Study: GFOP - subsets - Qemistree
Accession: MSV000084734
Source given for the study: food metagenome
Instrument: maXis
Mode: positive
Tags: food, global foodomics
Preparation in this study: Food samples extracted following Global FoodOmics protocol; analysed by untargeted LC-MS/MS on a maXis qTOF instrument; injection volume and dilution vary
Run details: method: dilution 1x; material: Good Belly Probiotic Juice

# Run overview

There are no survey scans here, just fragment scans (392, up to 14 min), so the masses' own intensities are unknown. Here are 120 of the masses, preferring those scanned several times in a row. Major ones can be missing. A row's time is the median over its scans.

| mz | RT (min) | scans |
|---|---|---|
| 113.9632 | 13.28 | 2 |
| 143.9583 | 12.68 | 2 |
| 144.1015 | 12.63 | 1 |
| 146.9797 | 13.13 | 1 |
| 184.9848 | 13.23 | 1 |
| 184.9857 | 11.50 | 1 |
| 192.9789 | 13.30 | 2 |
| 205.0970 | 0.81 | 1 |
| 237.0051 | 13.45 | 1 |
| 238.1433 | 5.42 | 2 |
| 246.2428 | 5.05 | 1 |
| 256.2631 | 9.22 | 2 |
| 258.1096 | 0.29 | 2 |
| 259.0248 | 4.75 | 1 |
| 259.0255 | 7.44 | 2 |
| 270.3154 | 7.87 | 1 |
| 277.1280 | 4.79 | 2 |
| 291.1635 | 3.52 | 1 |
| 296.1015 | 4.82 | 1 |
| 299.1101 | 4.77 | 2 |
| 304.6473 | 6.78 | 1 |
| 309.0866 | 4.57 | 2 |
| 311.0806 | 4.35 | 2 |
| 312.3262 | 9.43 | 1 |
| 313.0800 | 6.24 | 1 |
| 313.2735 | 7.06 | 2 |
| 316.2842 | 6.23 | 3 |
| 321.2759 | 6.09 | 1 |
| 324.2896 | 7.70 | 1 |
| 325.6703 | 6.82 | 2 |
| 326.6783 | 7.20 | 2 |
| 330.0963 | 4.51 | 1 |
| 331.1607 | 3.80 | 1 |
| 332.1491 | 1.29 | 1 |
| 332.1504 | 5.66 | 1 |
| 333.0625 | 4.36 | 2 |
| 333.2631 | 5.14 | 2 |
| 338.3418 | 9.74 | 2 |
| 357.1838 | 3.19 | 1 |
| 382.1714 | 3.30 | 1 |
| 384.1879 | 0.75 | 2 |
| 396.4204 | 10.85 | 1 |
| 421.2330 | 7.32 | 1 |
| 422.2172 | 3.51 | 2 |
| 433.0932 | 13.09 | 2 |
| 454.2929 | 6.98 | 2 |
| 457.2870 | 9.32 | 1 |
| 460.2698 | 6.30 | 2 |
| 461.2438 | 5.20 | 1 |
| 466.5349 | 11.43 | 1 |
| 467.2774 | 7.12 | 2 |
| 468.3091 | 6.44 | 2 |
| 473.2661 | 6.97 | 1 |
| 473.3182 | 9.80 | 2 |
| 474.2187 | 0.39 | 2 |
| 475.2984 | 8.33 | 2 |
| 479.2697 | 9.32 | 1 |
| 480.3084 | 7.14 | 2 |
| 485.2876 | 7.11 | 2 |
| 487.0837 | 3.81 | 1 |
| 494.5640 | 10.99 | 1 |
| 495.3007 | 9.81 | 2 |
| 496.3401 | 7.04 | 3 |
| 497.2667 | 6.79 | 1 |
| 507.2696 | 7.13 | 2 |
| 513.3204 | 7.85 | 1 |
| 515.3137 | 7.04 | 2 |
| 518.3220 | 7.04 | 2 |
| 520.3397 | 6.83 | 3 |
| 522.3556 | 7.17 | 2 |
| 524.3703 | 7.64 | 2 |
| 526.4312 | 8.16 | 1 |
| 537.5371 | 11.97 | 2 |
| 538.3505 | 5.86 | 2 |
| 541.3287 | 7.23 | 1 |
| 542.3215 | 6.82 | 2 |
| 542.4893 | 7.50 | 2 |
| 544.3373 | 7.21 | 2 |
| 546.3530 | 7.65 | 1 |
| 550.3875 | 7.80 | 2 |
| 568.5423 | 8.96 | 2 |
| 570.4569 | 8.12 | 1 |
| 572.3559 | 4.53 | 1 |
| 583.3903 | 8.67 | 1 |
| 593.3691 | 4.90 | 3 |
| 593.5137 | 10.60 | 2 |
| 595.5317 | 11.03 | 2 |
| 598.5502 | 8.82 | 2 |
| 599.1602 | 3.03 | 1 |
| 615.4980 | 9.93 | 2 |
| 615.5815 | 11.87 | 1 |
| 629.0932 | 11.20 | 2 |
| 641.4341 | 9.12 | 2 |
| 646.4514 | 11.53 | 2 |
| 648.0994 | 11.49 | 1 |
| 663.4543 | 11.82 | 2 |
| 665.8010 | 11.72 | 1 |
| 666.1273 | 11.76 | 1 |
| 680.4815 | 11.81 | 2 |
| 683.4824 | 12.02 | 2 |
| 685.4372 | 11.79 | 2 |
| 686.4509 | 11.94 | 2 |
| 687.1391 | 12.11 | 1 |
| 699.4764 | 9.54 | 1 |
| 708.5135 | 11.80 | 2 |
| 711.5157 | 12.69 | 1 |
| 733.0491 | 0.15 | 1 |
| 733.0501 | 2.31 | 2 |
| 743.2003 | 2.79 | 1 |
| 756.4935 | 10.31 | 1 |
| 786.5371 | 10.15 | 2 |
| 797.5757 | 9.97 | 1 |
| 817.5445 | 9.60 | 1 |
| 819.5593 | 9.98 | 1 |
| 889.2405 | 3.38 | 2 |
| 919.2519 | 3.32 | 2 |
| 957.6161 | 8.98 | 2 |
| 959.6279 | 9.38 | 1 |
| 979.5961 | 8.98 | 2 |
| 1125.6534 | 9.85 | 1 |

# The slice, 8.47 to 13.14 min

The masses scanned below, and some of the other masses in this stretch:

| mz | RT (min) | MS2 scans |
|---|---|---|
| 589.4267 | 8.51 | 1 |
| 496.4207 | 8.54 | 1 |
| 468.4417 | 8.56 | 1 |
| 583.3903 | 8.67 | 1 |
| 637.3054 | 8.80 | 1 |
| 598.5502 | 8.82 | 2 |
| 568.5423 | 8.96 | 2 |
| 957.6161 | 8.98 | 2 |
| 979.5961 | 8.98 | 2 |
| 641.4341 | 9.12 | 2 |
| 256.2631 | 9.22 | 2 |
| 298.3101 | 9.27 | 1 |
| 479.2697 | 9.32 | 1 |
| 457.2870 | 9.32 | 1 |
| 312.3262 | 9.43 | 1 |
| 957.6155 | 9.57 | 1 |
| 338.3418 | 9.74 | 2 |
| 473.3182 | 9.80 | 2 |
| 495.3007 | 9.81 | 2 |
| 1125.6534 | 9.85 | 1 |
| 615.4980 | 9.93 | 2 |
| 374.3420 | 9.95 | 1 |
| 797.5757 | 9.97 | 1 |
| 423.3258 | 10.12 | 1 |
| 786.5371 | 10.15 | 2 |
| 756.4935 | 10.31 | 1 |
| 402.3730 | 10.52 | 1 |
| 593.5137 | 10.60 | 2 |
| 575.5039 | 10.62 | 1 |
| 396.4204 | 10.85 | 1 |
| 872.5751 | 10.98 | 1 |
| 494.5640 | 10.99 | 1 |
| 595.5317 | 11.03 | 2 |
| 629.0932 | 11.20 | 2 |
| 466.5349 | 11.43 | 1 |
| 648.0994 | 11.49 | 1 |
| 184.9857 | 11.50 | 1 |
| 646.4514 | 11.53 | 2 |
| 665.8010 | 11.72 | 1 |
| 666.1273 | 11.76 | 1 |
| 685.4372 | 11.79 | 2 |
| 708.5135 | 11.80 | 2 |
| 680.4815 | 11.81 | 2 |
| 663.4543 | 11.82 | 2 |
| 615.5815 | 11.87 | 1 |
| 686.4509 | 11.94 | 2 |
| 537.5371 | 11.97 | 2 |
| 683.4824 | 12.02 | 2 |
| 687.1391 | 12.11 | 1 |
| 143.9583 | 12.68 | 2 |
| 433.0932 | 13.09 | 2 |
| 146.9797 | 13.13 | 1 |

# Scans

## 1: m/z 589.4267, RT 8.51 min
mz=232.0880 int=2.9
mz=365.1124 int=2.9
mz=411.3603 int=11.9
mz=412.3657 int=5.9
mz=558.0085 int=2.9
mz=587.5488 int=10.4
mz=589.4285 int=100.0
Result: Ion formula probably C30H62NaO9+. This ion alone may not settle the call.

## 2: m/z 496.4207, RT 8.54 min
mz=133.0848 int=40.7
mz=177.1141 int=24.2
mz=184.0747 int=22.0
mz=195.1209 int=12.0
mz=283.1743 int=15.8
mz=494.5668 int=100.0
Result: Ion formula probably C26H58NO7+.

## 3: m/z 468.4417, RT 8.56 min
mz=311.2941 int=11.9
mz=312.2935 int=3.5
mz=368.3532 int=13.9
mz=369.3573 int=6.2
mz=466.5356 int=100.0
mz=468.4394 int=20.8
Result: Ion formula C29H58NO3+; adduct and structure open. This scan alone may not settle the call. Some main peaks are unassigned, so the spectrum may be mixed.

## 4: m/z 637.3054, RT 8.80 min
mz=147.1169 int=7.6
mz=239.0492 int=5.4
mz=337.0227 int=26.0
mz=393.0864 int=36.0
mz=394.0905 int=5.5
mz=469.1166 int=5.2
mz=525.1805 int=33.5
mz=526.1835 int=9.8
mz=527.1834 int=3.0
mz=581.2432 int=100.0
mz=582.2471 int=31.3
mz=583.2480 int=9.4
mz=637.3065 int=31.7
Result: Losses from the precursor: C4H8 to 581.2432. Ion formula probably C33H51O8P2+. Confidence 0.58.
Ranked candidates for C33H50O8P2 [M+H]+: CC(C)(C)c1ccc(OP2(=O)OCC3(CO2)COP(=O)(Oc2ccc(C(C)(C)C)cc2C(C)(C)C)OC3)c(C(C)(C)C)c1 0.47; none of these 0.53

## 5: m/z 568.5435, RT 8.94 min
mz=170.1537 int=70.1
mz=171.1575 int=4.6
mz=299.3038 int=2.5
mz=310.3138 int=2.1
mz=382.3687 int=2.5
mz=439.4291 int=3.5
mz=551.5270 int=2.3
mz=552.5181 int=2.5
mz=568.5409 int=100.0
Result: Fragments with one fitting formula: 170.1537 C10H20NO+. Candidate ion formulas, none certain: C39H70NO+ 0.40. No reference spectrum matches.

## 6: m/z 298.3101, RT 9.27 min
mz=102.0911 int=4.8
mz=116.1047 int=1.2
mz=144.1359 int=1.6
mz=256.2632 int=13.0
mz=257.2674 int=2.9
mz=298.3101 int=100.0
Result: Losses from the precursor: C3H6 to 256.2632. [M+H]+ of C19H39NO; a weak lead is N-ethylheptadecanamide, CCCCCCCCCCCCCCCCC(=O)NCC or something close to it. Confidence 0.51.

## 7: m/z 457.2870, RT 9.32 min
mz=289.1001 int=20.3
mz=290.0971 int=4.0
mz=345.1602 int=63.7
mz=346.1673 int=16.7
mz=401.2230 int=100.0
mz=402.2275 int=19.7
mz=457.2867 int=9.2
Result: Losses from the precursor: C4H8 to 401.2230. Ion formula probably C28H42O3P+. Confidence 0.71.
Ranked candidates for C28H41O3P [M+H]+: CC(C)(C)c1cc(C(C)(C)C)c2op(O)oc3c(C(C)(C)C)cc(C(C)(C)C)cc3c2c1 0.27; none of these 0.73

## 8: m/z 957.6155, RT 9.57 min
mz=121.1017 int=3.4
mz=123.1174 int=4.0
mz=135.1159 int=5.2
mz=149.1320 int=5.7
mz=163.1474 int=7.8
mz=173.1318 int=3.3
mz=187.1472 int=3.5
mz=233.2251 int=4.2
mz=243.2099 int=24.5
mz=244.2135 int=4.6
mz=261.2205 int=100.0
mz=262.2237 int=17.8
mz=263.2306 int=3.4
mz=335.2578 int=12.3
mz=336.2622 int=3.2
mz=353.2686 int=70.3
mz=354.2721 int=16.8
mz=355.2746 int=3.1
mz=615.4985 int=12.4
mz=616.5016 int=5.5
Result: Fragments with one fitting formula: 163.1474 C12H19+, 149.1320 C11H17+, 135.1159 C10H15+. No confident formula. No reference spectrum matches.

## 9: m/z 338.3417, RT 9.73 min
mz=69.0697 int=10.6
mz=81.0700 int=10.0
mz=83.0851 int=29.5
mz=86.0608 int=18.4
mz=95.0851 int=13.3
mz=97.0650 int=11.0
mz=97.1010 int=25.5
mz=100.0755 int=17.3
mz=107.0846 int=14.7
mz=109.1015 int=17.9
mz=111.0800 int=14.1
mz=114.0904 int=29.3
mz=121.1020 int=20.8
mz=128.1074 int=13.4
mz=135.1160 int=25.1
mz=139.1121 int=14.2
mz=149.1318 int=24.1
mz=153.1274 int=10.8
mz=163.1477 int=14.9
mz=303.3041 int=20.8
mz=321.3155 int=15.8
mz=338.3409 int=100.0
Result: Losses from the precursor: NH3 to 321.3155, H2O + NH3 to 303.3041. Likely formula C22H43NO ([M+H]+, ion C22H44NO+). Confidence 0.96. Likely class: Fatty Acyls.

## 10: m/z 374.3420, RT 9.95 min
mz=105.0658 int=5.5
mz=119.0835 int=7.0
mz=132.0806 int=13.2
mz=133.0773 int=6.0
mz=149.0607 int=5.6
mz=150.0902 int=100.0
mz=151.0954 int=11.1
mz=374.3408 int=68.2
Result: Ion formula probably C25H44NO+. Confidence 0.53.

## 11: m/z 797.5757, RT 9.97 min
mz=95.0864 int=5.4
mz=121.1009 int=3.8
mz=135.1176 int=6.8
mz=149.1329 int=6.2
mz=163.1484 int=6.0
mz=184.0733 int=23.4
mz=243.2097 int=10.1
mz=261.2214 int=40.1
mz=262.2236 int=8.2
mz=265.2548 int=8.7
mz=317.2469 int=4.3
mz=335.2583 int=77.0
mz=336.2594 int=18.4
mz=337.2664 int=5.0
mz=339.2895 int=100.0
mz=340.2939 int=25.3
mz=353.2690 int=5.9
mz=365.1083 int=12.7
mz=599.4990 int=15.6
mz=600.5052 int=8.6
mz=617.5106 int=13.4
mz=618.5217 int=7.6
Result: Losses from the precursor: C6H12O6 to 617.5106. Fragments with one fitting formula: 163.1484 C12H19+, 149.1329 C11H17+. No confident formula. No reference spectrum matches.

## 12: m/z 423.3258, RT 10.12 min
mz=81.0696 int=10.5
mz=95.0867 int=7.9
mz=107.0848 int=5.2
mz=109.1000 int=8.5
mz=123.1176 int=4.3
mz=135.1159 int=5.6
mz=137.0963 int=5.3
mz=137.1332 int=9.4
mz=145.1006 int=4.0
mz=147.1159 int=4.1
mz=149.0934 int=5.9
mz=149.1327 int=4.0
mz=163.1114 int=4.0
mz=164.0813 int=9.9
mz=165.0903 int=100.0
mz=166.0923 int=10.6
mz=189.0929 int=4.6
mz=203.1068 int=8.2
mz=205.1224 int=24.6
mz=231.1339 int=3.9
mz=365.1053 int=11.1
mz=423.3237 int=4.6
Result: Ion formula probably C29H43O2+. Confidence 0.69. Likely class: Prenol lipids.
Ranked candidates: Vatiquinone, CC(C)=CCCC(C)=CCCC(C)=CCCC(C)(O)CCC1=C(C)C(=O)C(C)=C(C)C1=O as [M+H-H2O]+ 0.07; CC(C=CC1C(C)CCCC1(C)C)=CC=CC1(C)CCc2c(C)c(O)c(C)c(C)c2O1 as [M+H]+ 0.06; CC(C)=CCCC(C)=CCCC(C)=CC=CC1(C)CCc2c(C)c(O)c(C)c(C)c2O1 as [M+H]+ (in silico) 0.04; none of these 0.83

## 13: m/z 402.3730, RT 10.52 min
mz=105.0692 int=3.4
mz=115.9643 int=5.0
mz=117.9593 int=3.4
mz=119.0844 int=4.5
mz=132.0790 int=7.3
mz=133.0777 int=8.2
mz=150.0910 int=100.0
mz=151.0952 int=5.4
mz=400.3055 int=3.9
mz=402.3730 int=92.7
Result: Candidate ion formulas, none certain: C27H48NO+ 0.75. If right, neutral C27H47NO, [M+H]+. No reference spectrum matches.

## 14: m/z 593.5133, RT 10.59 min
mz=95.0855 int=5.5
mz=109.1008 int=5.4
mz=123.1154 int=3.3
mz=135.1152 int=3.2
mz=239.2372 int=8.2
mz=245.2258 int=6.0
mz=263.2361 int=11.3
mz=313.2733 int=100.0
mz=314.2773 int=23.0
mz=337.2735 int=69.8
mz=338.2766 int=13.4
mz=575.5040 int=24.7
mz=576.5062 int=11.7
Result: Ion formula probably C37H69O5+.

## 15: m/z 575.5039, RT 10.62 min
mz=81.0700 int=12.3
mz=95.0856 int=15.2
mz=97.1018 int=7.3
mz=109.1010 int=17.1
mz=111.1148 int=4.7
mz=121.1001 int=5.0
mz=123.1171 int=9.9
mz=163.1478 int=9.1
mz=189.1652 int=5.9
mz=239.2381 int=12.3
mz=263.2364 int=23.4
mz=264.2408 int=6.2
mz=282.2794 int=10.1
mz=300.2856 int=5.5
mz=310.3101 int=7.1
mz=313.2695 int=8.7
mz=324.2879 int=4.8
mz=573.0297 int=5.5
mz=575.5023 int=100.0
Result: Ion formula probably C37H67O4+. Confidence 0.77.

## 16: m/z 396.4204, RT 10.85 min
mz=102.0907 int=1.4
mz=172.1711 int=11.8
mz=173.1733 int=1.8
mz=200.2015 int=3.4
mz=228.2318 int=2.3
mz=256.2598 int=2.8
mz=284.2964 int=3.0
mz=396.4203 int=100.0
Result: Ion formula probably C26H54NO+. This scan alone may not settle the call.

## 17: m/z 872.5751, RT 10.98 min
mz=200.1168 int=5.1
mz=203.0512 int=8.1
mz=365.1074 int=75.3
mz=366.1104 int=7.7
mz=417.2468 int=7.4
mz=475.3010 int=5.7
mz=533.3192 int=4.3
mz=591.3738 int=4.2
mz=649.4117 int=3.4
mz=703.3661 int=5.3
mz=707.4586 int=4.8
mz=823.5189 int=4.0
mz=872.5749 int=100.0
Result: Ion formula probably C50H83NO9P+. This scan alone may not settle the call. Confidence 0.69.

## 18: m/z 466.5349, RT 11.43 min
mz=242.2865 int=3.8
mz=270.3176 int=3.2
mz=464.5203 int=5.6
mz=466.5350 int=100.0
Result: Ion formula C32H68N+; adduct and structure open.

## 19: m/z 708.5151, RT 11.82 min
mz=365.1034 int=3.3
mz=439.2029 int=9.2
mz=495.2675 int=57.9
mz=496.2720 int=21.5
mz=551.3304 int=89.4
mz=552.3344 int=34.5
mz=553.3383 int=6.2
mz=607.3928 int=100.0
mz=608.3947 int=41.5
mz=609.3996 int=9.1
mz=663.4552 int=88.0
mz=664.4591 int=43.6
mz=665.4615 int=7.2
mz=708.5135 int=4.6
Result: Losses from the precursor: C2H7N to 663.4552. Candidate ion formulas, none certain: C51H66NO+ 0.16. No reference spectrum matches.

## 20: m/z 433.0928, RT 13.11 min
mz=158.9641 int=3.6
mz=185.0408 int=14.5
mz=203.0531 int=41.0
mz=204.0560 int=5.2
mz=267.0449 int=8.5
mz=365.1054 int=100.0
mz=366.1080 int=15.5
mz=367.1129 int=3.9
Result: Candidate ion formulas, none certain: C19H22NaO8S+ 0.33. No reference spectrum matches.

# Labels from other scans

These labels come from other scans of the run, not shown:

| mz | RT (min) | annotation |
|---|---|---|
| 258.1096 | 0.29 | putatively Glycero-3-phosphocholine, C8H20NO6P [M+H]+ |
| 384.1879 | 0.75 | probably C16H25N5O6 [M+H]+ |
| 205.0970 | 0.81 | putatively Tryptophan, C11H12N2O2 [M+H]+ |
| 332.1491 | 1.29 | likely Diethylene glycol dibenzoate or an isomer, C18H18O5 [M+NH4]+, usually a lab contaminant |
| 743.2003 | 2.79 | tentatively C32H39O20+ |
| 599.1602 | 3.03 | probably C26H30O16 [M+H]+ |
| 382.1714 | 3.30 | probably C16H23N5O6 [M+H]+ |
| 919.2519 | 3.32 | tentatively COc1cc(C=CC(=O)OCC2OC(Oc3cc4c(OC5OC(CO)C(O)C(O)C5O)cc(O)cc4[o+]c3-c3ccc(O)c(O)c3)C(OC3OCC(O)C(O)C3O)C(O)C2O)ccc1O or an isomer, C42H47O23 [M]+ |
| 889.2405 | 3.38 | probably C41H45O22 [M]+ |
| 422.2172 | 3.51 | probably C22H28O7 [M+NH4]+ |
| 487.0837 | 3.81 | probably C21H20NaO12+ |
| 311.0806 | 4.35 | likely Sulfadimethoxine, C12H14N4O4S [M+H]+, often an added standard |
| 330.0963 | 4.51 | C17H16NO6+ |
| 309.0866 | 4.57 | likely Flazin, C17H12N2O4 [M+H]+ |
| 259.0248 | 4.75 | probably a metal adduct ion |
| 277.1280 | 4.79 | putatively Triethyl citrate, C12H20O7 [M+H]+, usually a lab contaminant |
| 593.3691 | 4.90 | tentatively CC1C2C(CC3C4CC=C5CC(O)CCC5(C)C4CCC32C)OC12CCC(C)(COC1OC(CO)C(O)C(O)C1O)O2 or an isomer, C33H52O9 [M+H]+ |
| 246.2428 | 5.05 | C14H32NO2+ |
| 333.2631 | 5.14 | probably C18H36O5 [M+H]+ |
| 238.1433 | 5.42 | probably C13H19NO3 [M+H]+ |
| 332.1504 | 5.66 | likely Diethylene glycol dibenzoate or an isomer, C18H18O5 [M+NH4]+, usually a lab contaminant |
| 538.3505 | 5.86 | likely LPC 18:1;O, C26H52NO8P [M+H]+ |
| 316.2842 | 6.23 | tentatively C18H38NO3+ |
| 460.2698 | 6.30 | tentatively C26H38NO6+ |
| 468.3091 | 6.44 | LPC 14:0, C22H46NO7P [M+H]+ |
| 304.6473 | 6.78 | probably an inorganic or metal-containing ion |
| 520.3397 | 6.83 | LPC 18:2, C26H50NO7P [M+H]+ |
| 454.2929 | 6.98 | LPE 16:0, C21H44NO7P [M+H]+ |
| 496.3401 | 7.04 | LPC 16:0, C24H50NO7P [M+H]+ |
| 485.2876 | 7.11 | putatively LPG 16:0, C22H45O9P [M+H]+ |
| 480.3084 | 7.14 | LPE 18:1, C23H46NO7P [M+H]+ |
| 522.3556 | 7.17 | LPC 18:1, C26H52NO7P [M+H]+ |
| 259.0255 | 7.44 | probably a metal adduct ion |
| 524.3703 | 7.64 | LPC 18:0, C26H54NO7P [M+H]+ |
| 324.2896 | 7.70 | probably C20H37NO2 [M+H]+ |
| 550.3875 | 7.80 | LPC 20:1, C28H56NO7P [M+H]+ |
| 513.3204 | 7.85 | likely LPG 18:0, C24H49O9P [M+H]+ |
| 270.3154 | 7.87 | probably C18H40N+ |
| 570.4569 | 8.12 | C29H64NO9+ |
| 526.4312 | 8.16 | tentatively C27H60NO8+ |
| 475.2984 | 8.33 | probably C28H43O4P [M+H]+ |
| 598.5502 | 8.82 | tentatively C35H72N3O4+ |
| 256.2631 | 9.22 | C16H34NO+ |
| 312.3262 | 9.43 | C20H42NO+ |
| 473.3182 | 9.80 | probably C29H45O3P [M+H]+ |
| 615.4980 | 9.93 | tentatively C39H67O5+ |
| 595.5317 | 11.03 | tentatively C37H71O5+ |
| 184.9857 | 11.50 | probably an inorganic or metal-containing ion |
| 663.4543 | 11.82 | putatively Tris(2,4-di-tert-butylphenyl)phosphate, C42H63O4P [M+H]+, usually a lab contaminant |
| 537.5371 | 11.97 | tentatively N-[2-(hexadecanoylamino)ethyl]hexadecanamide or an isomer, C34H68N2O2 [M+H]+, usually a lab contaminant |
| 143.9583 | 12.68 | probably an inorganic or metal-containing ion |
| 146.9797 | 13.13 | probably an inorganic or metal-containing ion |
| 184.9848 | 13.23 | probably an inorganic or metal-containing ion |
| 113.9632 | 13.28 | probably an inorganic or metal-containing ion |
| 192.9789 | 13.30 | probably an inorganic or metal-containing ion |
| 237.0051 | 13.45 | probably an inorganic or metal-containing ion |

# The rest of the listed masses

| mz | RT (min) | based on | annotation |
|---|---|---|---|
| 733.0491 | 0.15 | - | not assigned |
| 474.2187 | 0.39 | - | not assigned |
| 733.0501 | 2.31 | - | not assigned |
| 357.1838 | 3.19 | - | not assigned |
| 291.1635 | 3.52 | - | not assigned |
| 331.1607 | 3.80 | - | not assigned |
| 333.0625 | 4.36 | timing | probably [M+Na]+ of the molecule that gives 311.0806 (likely Sulfadimethoxine), often an added standard |
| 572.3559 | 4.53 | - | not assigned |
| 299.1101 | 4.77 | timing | probably [M+Na]+ of the molecule that gives 277.1280 (putatively Triethyl citrate), usually a lab contaminant |
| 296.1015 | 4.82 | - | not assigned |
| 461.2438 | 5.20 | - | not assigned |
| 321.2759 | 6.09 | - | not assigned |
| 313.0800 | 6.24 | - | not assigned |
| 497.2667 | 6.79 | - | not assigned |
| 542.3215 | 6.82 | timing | probably [M+Na]+ of the molecule that gives 520.3397 (LPC 18:2) |
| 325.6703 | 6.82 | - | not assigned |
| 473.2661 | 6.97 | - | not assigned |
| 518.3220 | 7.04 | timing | probably [M+Na]+ of the molecule that gives 496.3401 (LPC 16:0) |
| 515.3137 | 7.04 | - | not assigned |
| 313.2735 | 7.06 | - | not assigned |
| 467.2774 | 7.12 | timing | probably [M+H-H2O]+ of the molecule that gives 485.2876 (putatively LPG 16:0) |
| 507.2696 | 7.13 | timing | probably [M+Na]+ of the molecule that gives 485.2876 (putatively LPG 16:0) |
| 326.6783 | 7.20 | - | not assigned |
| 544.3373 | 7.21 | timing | probably [M+Na]+ of the molecule that gives 522.3556 (LPC 18:1) |
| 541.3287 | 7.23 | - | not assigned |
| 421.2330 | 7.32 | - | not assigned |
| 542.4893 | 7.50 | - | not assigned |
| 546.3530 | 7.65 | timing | probably [M+Na]+ of the molecule that gives 524.3703 (LPC 18:0) |
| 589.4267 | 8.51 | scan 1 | tentatively C30H62NaO9+ |
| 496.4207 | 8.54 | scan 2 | tentatively C26H58NO7+ |
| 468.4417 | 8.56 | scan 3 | probably C29H58NO3+ (the spectrum may be mixed) |
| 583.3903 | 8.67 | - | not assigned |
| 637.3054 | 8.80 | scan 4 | tentatively C33H51O8P2+ |
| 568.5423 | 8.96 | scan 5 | not assigned |
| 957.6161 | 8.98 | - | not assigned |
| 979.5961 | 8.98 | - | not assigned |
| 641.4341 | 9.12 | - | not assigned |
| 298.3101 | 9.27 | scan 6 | tentatively N-ethylheptadecanamide or an isomer, C19H39NO [M+H]+, usually a lab contaminant |
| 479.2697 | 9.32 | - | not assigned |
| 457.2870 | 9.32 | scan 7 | tentatively C28H42O3P+ |
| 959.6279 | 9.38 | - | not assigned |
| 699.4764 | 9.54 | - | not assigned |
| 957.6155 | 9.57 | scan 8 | not assigned |
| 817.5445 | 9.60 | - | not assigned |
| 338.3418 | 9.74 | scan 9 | probably C22H43NO [M+H]+ |
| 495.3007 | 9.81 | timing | probably [M+Na]+ of the molecule that gives 473.3182 (C29H45O3P) |
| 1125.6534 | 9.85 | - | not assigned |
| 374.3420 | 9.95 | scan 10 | tentatively C25H44NO+ |
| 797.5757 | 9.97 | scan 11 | not assigned |
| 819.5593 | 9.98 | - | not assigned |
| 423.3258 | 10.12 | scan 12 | tentatively C29H43O2+ |
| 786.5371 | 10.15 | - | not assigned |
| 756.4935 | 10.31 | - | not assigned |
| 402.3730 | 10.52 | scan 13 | not assigned |
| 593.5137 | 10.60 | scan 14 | tentatively C37H69O5+ |
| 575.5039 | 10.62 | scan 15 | tentatively C37H67O4+ |
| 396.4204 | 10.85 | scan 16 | tentatively C26H54NO+ |
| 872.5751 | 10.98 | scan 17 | tentatively C50H83NO9P+ |
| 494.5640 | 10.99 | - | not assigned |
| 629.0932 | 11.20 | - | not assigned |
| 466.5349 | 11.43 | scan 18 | probably C32H68N+ |
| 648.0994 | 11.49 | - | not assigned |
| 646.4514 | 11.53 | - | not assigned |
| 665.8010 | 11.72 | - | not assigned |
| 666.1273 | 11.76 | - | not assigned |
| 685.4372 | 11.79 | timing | probably [M+Na]+ of the molecule that gives 663.4543 (putatively Tris(2,4-di-tert-butylphenyl)phosphate), usually a lab contaminant |
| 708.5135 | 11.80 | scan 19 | not assigned |
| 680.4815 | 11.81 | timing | probably [M+NH4]+ of the molecule that gives 663.4543 (putatively Tris(2,4-di-tert-butylphenyl)phosphate), usually a lab contaminant |
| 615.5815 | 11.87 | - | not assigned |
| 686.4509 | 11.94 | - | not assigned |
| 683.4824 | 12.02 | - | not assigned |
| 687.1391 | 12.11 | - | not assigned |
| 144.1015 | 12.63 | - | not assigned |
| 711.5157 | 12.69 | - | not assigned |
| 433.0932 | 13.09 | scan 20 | not assigned |

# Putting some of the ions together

- At 4.35 min, 2 masses probably come from one molecule, likely Sulfadimethoxine (C12H14N4O4S), often an added standard: 311.0806 [M+H]+ and 333.0625 [M+Na]+.
- At 4.79 min, 2 masses probably come from one molecule, putatively Triethyl citrate (C12H20O7), usually a lab contaminant: 277.1280 [M+H]+ and 299.1101 [M+Na]+.
- At 6.83 min, 2 masses probably come from one molecule, LPC 18:2 (C26H50NO7P): 520.3397 [M+H]+ and 542.3215 [M+Na]+.
- At 7.04 min, 2 masses probably come from one molecule, LPC 16:0 (C24H50NO7P): 496.3401 [M+H]+ and 518.3220 [M+Na]+.
- At 7.11 min, 3 masses probably come from one molecule, putatively LPG 16:0 (C22H45O9P): 485.2876 [M+H]+, 507.2696 [M+Na]+ and 467.2774 [M+H-H2O]+.
- At 7.17 min, 2 masses probably come from one molecule, LPC 18:1 (C26H52NO7P): 522.3556 [M+H]+ and 544.3373 [M+Na]+.
- At 7.64 min, 2 masses probably come from one molecule, LPC 18:0 (C26H54NO7P): 524.3703 [M+H]+ and 546.3530 [M+Na]+.
- At 9.80 min, 2 masses probably come from one molecule, C29H45O3P: 473.3182 [M+H]+ and 495.3007 [M+Na]+.
- At 11.82 min, 3 masses probably come from one molecule, putatively Tris(2,4-di-tert-butylphenyl)phosphate (C42H63O4P), usually a lab contaminant: 663.4543 [M+H]+, 685.4372 [M+Na]+ and 680.4815 [M+NH4]+.